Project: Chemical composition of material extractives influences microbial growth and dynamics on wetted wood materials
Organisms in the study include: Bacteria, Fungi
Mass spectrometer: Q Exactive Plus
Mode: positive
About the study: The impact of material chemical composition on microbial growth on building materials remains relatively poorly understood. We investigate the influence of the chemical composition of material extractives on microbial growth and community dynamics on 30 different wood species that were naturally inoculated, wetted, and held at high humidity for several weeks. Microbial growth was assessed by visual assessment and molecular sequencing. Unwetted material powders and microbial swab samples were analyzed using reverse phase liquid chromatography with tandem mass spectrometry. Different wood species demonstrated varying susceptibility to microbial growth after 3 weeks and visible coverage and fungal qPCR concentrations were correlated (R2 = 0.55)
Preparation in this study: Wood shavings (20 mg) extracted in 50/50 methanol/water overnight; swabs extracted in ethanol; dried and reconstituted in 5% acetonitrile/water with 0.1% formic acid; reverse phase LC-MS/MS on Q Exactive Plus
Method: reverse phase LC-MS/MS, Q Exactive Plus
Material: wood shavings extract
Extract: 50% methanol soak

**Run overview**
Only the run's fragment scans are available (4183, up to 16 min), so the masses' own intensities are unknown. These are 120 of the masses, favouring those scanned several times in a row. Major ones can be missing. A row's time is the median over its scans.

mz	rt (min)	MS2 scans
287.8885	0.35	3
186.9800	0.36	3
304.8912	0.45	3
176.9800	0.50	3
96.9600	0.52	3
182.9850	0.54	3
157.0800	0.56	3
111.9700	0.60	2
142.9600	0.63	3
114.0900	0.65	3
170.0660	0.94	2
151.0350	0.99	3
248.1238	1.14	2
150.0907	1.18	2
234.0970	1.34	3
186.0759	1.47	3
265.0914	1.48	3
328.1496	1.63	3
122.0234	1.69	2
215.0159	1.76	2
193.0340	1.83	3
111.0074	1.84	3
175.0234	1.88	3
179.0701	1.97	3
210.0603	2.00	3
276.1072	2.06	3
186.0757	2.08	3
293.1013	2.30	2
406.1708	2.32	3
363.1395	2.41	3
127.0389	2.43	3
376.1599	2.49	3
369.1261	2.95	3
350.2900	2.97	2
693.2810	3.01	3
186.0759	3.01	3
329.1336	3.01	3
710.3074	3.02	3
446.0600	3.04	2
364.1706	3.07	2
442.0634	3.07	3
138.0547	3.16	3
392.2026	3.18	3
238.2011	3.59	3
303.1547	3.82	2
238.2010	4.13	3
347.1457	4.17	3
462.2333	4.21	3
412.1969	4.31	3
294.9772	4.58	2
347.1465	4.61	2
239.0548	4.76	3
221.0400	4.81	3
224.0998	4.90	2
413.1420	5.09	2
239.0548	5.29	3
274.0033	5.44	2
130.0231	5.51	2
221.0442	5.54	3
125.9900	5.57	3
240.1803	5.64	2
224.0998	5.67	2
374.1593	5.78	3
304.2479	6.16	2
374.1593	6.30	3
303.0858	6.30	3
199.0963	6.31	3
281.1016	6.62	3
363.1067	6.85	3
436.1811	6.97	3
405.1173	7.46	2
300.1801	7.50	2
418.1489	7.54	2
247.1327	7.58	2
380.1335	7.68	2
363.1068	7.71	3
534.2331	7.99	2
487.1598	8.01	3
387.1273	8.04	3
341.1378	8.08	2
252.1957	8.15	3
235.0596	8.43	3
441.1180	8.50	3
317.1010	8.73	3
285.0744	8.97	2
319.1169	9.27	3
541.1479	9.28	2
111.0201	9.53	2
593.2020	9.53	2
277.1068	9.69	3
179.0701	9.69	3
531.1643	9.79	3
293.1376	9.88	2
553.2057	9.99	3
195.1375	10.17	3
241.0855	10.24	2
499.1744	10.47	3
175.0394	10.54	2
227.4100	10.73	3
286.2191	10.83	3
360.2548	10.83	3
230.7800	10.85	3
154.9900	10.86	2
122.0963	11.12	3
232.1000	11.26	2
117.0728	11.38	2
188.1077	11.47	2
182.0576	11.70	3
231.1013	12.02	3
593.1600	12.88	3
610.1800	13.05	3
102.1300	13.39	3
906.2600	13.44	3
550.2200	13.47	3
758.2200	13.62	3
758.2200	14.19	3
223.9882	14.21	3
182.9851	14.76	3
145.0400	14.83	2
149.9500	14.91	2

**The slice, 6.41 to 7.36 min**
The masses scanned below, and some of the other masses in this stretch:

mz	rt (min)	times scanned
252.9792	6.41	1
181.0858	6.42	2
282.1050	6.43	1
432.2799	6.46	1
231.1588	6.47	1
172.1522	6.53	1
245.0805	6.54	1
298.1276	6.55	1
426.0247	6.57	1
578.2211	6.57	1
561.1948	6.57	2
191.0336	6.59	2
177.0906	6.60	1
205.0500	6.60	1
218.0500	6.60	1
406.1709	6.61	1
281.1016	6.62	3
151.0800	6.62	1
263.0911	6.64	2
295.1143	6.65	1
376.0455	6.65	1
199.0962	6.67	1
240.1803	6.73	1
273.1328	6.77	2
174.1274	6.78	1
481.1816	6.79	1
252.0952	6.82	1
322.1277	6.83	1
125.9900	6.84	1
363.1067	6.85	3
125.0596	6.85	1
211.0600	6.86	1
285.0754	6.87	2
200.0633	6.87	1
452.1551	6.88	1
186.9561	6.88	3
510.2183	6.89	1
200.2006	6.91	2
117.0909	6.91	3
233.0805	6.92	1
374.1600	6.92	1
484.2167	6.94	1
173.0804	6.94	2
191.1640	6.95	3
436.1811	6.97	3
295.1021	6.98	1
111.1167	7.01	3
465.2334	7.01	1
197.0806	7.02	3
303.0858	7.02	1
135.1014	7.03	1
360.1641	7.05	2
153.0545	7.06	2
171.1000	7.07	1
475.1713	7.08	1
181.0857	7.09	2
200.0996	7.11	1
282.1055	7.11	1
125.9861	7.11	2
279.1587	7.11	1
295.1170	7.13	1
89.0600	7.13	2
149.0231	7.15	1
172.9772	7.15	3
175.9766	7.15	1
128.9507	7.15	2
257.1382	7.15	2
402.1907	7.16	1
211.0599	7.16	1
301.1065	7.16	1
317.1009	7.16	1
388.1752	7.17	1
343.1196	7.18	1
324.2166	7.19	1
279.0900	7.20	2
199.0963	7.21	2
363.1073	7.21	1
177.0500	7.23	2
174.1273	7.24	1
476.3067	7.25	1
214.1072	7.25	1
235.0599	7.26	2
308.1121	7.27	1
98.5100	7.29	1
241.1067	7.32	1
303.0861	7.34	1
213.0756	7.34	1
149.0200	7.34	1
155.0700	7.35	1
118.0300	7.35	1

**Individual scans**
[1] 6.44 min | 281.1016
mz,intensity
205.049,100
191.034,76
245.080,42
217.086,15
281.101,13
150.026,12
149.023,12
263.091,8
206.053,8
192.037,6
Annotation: Fragment formulas: 263.091 C14H15O5+, 245.080 C14H13O4+, 217.086 C13H13O3+, 205.049 C11H9O4+, 191.034 C10H7O4+, 149.023 C8H5O3+. Likely formula C14H16O6 ([M+H]+, ion C14H17O6+). Estimated probability 0.99. Class: Coumarins and derivatives.
Ranked candidates for C14H16O6 [M+H]+:
7-hydroxy-6-(1,2,3-trihydroxy-3-methylbutyl)chromen-2-one, CC(C)(O)C(O)C(O)c1cc2ccc(=O)oc2cc1O (11%)
7-hydroxy-3-(1,2,3-trihydroxy-3-methylbutyl)chromen-2-one, CC(C)(O)C(O)C(O)c1cc2ccc(O)cc2oc1=O (11%)
not listed (78%)

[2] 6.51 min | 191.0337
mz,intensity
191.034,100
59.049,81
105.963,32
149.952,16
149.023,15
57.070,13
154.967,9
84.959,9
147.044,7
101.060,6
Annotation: Neutral losses: C2H2O to 149.023. Assigned ions: 149.023 C8H5O3+, 147.044 C9H7O2+. Likely formula C10H6O4 ([M+H]+, ion C10H7O4+).

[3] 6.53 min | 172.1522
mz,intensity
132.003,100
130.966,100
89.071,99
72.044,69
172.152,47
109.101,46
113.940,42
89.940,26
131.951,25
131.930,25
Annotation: Tentative composition C9H19N2O+. What was isolated is the M+1 isotope of that ion.

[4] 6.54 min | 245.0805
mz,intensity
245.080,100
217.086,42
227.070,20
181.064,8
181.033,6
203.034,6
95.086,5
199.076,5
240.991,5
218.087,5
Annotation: Composition C14H13O4+; not identified further. Estimated probability 0.99.

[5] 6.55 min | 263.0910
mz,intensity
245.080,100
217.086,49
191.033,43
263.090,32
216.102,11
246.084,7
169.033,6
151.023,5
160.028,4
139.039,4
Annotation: Fragment formulas: 245.080 C14H13O4+, 217.086 C13H13O3+, 191.033 C10H7O4+. Composition C14H15O5+; not identified further. Estimated probability 1.00. Class: Coumarins and derivatives.

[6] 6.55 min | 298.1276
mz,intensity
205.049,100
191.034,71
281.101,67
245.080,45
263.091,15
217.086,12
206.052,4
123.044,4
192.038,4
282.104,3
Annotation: Elutes with scan 1, and the two masses fit one molecule, C14H16O6, as [M+H]+ there and [M+NH4]+ here. So this ion is probably C14H20NO6+.

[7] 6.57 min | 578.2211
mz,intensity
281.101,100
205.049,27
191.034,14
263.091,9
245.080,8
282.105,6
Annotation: Elutes with scan 1, and together they fit one molecule, C14H16O6, as [M+H]+ there and [2M+NH4]+ here. That would make the ion C28H36NO12+.

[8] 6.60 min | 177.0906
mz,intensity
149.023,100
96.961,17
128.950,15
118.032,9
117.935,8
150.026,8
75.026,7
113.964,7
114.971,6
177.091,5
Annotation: Tentative composition C11H13O2+. Another ion of the same compound would help confirm this. Some main peaks are unassigned, so the spectrum may be mixed.

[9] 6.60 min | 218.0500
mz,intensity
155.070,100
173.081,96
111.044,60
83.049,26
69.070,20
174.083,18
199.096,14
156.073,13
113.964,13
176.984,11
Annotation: Low-mass fragments fit 69.070 C5H9+. No confident formula. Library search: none.

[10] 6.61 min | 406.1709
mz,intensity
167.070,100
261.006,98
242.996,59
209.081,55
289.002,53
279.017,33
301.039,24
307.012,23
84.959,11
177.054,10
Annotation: Tentative composition C17H28NO10+. A better scan would help confirm this. Some main peaks are unassigned, so the spectrum may be mixed.

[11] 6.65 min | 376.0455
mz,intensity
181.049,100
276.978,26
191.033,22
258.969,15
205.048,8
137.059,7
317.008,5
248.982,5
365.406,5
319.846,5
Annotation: Candidate ion formulas, none certain: C15H15NNaO7S+, score 0.15; C12H14N3O9S+, score 0.13. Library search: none.

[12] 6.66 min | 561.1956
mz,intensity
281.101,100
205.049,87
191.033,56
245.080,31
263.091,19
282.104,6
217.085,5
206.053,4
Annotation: This mass peaks at the same time as that of scan 1, and the two masses fit one molecule, C14H16O6, as [M+H]+ there and [2M+H]+ here. So this ion is probably C28H33O12+.

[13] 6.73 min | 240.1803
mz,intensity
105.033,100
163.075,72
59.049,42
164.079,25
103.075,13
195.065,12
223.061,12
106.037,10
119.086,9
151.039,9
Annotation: Fragments: 119.086 C9H11+, 103.075 C5H11O2+, 59.049 C3H7O+. Composition C10H26NO5+; not identified further.

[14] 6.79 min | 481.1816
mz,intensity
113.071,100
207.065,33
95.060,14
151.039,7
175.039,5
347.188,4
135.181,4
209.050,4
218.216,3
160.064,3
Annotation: Low-mass fragments fit 113.071 C5H9N2O+, 95.060 C5H7N2+. Candidate ion formulas, none certain: C22H29N2O10+, score 0.10. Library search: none.

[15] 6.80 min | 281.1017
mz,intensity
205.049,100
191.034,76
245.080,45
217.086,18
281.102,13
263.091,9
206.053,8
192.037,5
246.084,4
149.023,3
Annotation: Fragment formulas: 245.080 C14H13O4+, 217.086 C13H13O3+, 205.049 C11H9O4+, 191.034 C10H7O4+. Likely formula C14H16O6 ([M+H]+, ion C14H17O6+). Estimated probability 0.99. Class: Coumarins and derivatives.
Ranked candidates for C14H16O6 [M+H]+:
7-hydroxy-6-(1,2,3-trihydroxy-3-methylbutyl)chromen-2-one, CC(C)(O)C(O)C(O)c1cc2ccc(=O)oc2cc1O (11%)
7-hydroxy-3-(1,2,3-trihydroxy-3-methylbutyl)chromen-2-one, CC(C)(O)C(O)C(O)c1cc2ccc(O)cc2oc1=O (11%)
not listed (78%)

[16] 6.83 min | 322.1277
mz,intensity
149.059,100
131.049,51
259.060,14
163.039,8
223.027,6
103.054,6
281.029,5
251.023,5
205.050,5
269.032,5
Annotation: Fragments: 259.060 C14H11O5+, 205.050 C11H9O4+, 163.039 C9H7O3+, 149.059 C9H9O2+, 131.049 C9H7O+, 103.054 C8H7+. Tentative composition C16H20NO6+. Estimated probability 0.64.

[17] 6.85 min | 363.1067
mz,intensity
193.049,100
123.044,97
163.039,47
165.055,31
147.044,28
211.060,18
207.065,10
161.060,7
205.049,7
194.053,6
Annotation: Composition C18H19O8+; not identified further. Estimated probability 1.00.

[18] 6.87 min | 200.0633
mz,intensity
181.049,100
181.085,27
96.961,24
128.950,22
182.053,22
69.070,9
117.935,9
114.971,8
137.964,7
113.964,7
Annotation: Tentative composition C9H11O5+. What was isolated is the M+1 isotope of that ion. Estimated probability 0.72.

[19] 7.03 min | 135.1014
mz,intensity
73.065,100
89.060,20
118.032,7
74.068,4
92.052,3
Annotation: Neutral losses: C2H6O to 89.060. Peaks explained: 89.060 C4H9O2+, 73.065 C4H9O+. [M+H]+ of C6H14O3, probably 2-(2-Ethoxyethoxy)ethanol, CCOCCOCCO. Estimated probability 0.80. Class: Organooxygen compounds.
Ranked candidates for C6H14O3 [M+H]+:
2-(2-Ethoxyethoxy)ethanol, CCOCCOCCO (80%)
not listed (20%)

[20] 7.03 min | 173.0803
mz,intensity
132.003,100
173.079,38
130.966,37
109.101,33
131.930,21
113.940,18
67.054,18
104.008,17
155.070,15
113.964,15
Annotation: Neutral losses: H2O to 155.070. Low-mass fragments fit 67.054 C5H7+. No confident formula. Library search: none.

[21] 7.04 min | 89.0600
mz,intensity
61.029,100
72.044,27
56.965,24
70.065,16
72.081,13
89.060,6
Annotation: Neutral losses: C2H4 to 61.029. Low-mass fragments fit 61.029 C2H5O2+. No confident formula. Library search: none.

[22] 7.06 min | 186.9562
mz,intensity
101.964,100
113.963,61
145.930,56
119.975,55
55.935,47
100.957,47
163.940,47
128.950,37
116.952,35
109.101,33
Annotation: Likely inorganic or metal-containing ion. Estimated probability 0.80.

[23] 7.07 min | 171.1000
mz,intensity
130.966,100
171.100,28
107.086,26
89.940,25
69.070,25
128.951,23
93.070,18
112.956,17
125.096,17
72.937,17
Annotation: Composition C9H15O3+; not identified further. A better scan would help confirm this. Some main peaks are unassigned, so the spectrum may be mixed.

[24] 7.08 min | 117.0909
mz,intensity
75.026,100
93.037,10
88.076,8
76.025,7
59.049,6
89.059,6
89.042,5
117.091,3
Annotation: Tentative composition C6H13O2+. A better scan would help confirm this. Some main peaks are unassigned, so the spectrum may be mixed.

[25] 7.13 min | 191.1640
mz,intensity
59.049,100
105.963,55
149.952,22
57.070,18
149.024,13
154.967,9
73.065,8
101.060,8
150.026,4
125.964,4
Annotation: Peaks explained: 101.060 C5H9O2+, 73.065 C4H9O+, 59.049 C3H7O+, 57.070 C4H9+. Likely formula C10H22O3 ([M+H]+, ion C10H23O3+). Estimated probability 0.81. Class: Organooxygen compounds.
Ranked candidates for C10H22O3 [M+H]+:
1-(1-butoxypropan-2-yloxy)propan-2-ol, CCCCOCC(C)OCC(C)O (18%)
2-(2-butoxypropoxy)propan-1-ol, CCCCOC(C)COC(C)CO (5%)
not listed (77%)

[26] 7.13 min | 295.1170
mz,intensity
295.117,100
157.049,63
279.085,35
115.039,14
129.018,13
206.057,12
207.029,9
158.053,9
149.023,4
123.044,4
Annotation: Tentative composition C15H19O6+. A better scan would help confirm this. Estimated probability 0.76.

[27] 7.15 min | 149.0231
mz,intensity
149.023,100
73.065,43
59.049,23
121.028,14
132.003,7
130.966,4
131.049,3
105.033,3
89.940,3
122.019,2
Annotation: Neutral losses: CO to 121.028. Tentative composition C8H5O3+. A better scan would help confirm this.

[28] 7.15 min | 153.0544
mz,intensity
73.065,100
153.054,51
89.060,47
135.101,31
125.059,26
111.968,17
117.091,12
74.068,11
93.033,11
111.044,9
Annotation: Neutral losses: CO to 125.059, C2H4O2 to 93.033. Peaks explained: 125.059 C7H9O2+, 93.033 C6H5O+. Composition C8H9O3+; not identified further.

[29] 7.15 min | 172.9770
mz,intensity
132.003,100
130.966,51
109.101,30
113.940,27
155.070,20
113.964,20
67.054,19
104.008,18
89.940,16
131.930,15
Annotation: Likely iron adduct ion: FeC4H7NO3+. Estimated probability 0.96.

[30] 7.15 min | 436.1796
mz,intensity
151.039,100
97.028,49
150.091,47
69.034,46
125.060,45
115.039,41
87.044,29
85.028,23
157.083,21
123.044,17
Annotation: Fragment formulas: 151.039 C8H7O3+, 150.091 C9H12NO+, 97.028 C5H5O2+. Tentative composition C18H30NO11+. Estimated probability 0.87.

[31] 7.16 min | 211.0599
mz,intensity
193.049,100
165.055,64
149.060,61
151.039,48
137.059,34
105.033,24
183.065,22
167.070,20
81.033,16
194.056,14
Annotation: Assigned product ions: 193.049 C10H9O4+, 165.055 C9H9O3+. Likely formula C10H10O5 ([M+H]+, ion C10H11O5+). Estimated probability 0.86.

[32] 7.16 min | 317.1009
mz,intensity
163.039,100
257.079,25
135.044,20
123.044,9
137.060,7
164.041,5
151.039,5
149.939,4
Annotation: Fragment formulas: 257.079 C15H13O4+, 163.039 C9H7O3+, 135.044 C8H7O2+, 123.044 C7H7O2+. Likely formula C17H16O6 ([M+H]+, ion C17H17O6+). Estimated probability 0.93. Class: Cinnamic acids and derivatives.

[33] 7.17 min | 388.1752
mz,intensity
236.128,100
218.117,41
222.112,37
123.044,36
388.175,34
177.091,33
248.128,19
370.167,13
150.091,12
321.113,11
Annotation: Neutral losses: H2O to 370.167. Assigned product ions: 236.128 C13H18NO3+, 222.112 C12H16NO3+, 218.117 C13H16NO2+. Likely formula C21H25NO6 ([M+H]+, ion C21H26NO6+). Estimated probability 0.85.

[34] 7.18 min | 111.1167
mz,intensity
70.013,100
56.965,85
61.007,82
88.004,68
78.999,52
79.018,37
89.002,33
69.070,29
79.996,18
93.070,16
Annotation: Neutral losses: C3H6 to 69.070. Tentative composition C8H15+. Possibly formed in the source. Some main peaks are unassigned, so the spectrum may be mixed.

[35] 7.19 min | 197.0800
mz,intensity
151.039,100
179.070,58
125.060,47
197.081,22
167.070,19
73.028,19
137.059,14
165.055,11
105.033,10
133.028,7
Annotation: Neutral losses: H2O to 179.070, CH2O to 167.070, C2H6O to 151.039, C2H4O2 to 137.059. Peaks explained: 179.070 C10H11O3+, 167.070 C9H11O3+, 151.039 C8H7O3+, 137.059 C8H9O2+, 125.060 C7H9O2+, 73.028 C3H5O2+. Tentatively beta-Hydroxypropiovanillone, COc1cc(C(=O)CCO)ccc1O (C10H12O4, [M+H]+). Estimated probability 0.62.
Ranked candidates for C10H12O4 [M+H]+:
beta-Hydroxypropiovanillone, COc1cc(C(=O)CCO)ccc1O (62%)
2,4'-dihydroxy-3'-methoxypropiophenone, COc1cc(C(=O)C(C)O)ccc1O (3%)
not listed (35%)

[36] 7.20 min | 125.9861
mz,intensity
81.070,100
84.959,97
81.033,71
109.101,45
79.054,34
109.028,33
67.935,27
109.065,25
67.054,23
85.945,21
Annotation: Likely calcium adduct ion: CaC3H4NO2+. A better scan would help confirm this. Estimated probability 0.63.

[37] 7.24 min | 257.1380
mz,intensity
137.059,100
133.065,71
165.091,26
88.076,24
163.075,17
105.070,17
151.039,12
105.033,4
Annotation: Peaks explained: 137.059 C8H9O2+, 133.065 C9H9O+. Tentatively 2-[4-(3-Hydroxypropyl)-2-methoxyphenoxy]-1,3-propanediol, COc1cc(CCCO)ccc1OC(CO)CO (C13H20O5, [M+H]+). Estimated probability 0.63.
Ranked candidates for C13H20O5 [M+H]+:
2-[4-(3-Hydroxypropyl)-2-methoxyphenoxy]-1,3-propanediol, COc1cc(CCCO)ccc1OC(CO)CO (63%)
not listed (37%)

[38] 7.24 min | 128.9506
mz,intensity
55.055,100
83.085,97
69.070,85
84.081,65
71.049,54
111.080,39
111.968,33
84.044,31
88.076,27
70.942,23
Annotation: No confident formula. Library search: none.

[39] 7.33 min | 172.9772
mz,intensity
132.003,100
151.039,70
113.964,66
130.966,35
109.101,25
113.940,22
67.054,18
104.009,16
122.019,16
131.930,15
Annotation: Likely inorganic or metal-containing ion. Estimated probability 0.80.

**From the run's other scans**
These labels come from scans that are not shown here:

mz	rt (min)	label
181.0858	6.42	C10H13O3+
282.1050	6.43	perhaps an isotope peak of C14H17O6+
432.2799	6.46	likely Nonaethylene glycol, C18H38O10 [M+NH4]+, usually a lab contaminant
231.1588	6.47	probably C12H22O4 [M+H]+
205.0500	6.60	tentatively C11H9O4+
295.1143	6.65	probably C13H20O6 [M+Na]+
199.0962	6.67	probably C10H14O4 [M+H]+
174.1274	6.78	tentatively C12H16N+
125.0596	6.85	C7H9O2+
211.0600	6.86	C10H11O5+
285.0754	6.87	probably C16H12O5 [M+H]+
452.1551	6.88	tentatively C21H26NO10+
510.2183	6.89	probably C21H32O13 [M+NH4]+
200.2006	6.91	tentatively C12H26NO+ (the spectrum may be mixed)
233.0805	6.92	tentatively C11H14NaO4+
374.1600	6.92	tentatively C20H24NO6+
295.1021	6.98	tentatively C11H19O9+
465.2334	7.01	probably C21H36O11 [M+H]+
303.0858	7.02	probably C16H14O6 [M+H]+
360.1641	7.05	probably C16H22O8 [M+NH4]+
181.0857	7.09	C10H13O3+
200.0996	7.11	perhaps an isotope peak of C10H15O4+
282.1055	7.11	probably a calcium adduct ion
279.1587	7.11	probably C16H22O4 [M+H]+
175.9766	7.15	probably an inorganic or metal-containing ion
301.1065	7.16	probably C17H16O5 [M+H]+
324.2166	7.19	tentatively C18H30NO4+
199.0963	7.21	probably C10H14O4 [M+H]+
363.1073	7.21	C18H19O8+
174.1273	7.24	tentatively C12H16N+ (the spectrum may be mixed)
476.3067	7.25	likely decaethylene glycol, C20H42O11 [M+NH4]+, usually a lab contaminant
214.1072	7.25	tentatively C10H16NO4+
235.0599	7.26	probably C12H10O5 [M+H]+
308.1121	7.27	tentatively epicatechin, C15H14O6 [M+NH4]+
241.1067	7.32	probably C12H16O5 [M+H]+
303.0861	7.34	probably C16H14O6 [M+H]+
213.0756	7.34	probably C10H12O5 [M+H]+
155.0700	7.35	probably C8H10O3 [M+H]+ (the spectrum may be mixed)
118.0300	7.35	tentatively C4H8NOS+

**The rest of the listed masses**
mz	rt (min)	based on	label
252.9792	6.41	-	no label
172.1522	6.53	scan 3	perhaps an isotope peak of C9H19N2O+
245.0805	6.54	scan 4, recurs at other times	C14H13O4+ (perhaps background, or a peak's tail)
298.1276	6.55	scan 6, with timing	probably [M+NH4]+ of the molecule that gives 281.1016 (C14H16O6)
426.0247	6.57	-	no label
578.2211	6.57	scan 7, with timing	probably [2M+NH4]+ of the molecule that gives 281.1016 (C14H16O6)
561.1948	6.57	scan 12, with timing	probably [2M+H]+ of the molecule that gives 281.1016 (C14H16O6)
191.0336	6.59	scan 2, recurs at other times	probably C10H6O4 [M+H]+ (perhaps background, or a peak's tail)
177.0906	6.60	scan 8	tentatively C11H13O2+ (the spectrum may be mixed)
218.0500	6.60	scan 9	no label
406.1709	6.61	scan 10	tentatively C17H28NO10+ (the spectrum may be mixed)
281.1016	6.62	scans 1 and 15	probably C14H16O6 [M+H]+
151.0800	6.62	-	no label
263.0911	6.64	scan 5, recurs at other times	C14H15O5+ (perhaps background, or a peak's tail)
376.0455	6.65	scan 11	no label
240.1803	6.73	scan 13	probably C10H26NO5+
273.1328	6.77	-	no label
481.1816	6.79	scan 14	no label
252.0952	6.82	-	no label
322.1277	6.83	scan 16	tentatively C16H20NO6+
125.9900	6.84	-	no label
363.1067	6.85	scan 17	C18H19O8+
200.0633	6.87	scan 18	perhaps an isotope peak of C9H11O5+
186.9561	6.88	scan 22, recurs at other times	probably an inorganic or metal-containing ion (perhaps background, or a peak's tail)
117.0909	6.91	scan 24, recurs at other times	tentatively C6H13O2+ (the spectrum may be mixed) (perhaps background, or a peak's tail)
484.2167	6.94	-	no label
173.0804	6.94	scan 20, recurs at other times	no label (perhaps background, or a peak's tail)
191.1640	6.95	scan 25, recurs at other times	probably C10H22O3 [M+H]+ (perhaps background, or a peak's tail)
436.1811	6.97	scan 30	tentatively C18H30NO11+
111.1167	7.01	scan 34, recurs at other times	tentatively C8H15+ (the spectrum may be mixed) (perhaps background, or a peak's tail)
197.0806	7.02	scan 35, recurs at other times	tentatively beta-Hydroxypropiovanillone, C10H12O4 [M+H]+ (perhaps background, or a peak's tail)
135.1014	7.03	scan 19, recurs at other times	likely 2-(2-Ethoxyethoxy)ethanol, C6H14O3 [M+H]+, usually a lab contaminant (perhaps background, or a peak's tail)
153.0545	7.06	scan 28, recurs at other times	probably C8H9O3+ (perhaps background, or a peak's tail)
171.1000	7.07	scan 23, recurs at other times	probably C9H15O3+ (the spectrum may be mixed) (perhaps background, or a peak's tail)
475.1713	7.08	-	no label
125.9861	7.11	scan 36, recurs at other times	probably a calcium adduct ion (perhaps background, or a peak's tail)
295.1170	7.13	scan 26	tentatively C15H19O6+
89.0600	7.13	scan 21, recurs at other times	no label (perhaps background, or a peak's tail)
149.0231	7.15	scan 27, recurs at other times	tentatively C8H5O3+ (perhaps background, or a peak's tail)
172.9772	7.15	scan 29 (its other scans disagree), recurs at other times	probably an iron adduct ion (perhaps background, or a peak's tail)
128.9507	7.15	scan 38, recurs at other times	no label (perhaps background, or a peak's tail)
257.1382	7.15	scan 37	tentatively 2-[4-(3-Hydroxypropyl)-2-methoxyphenoxy]-1,3-propanediol, C13H20O5 [M+H]+
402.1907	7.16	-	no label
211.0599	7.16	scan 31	probably C10H10O5 [M+H]+
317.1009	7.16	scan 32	probably C17H16O6 [M+H]+
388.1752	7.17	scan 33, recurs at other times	probably C21H25NO6 [M+H]+ (perhaps background, or a peak's tail)
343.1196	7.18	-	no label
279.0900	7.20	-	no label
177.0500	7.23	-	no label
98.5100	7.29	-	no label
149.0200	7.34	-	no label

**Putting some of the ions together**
- At 6.62 min, 4 masses probably come from one molecule, C14H16O6: 281.1016 [M+H]+, 298.1276 [M+NH4]+, 561.1948 [2M+H]+ and 578.2211 [2M+NH4]+.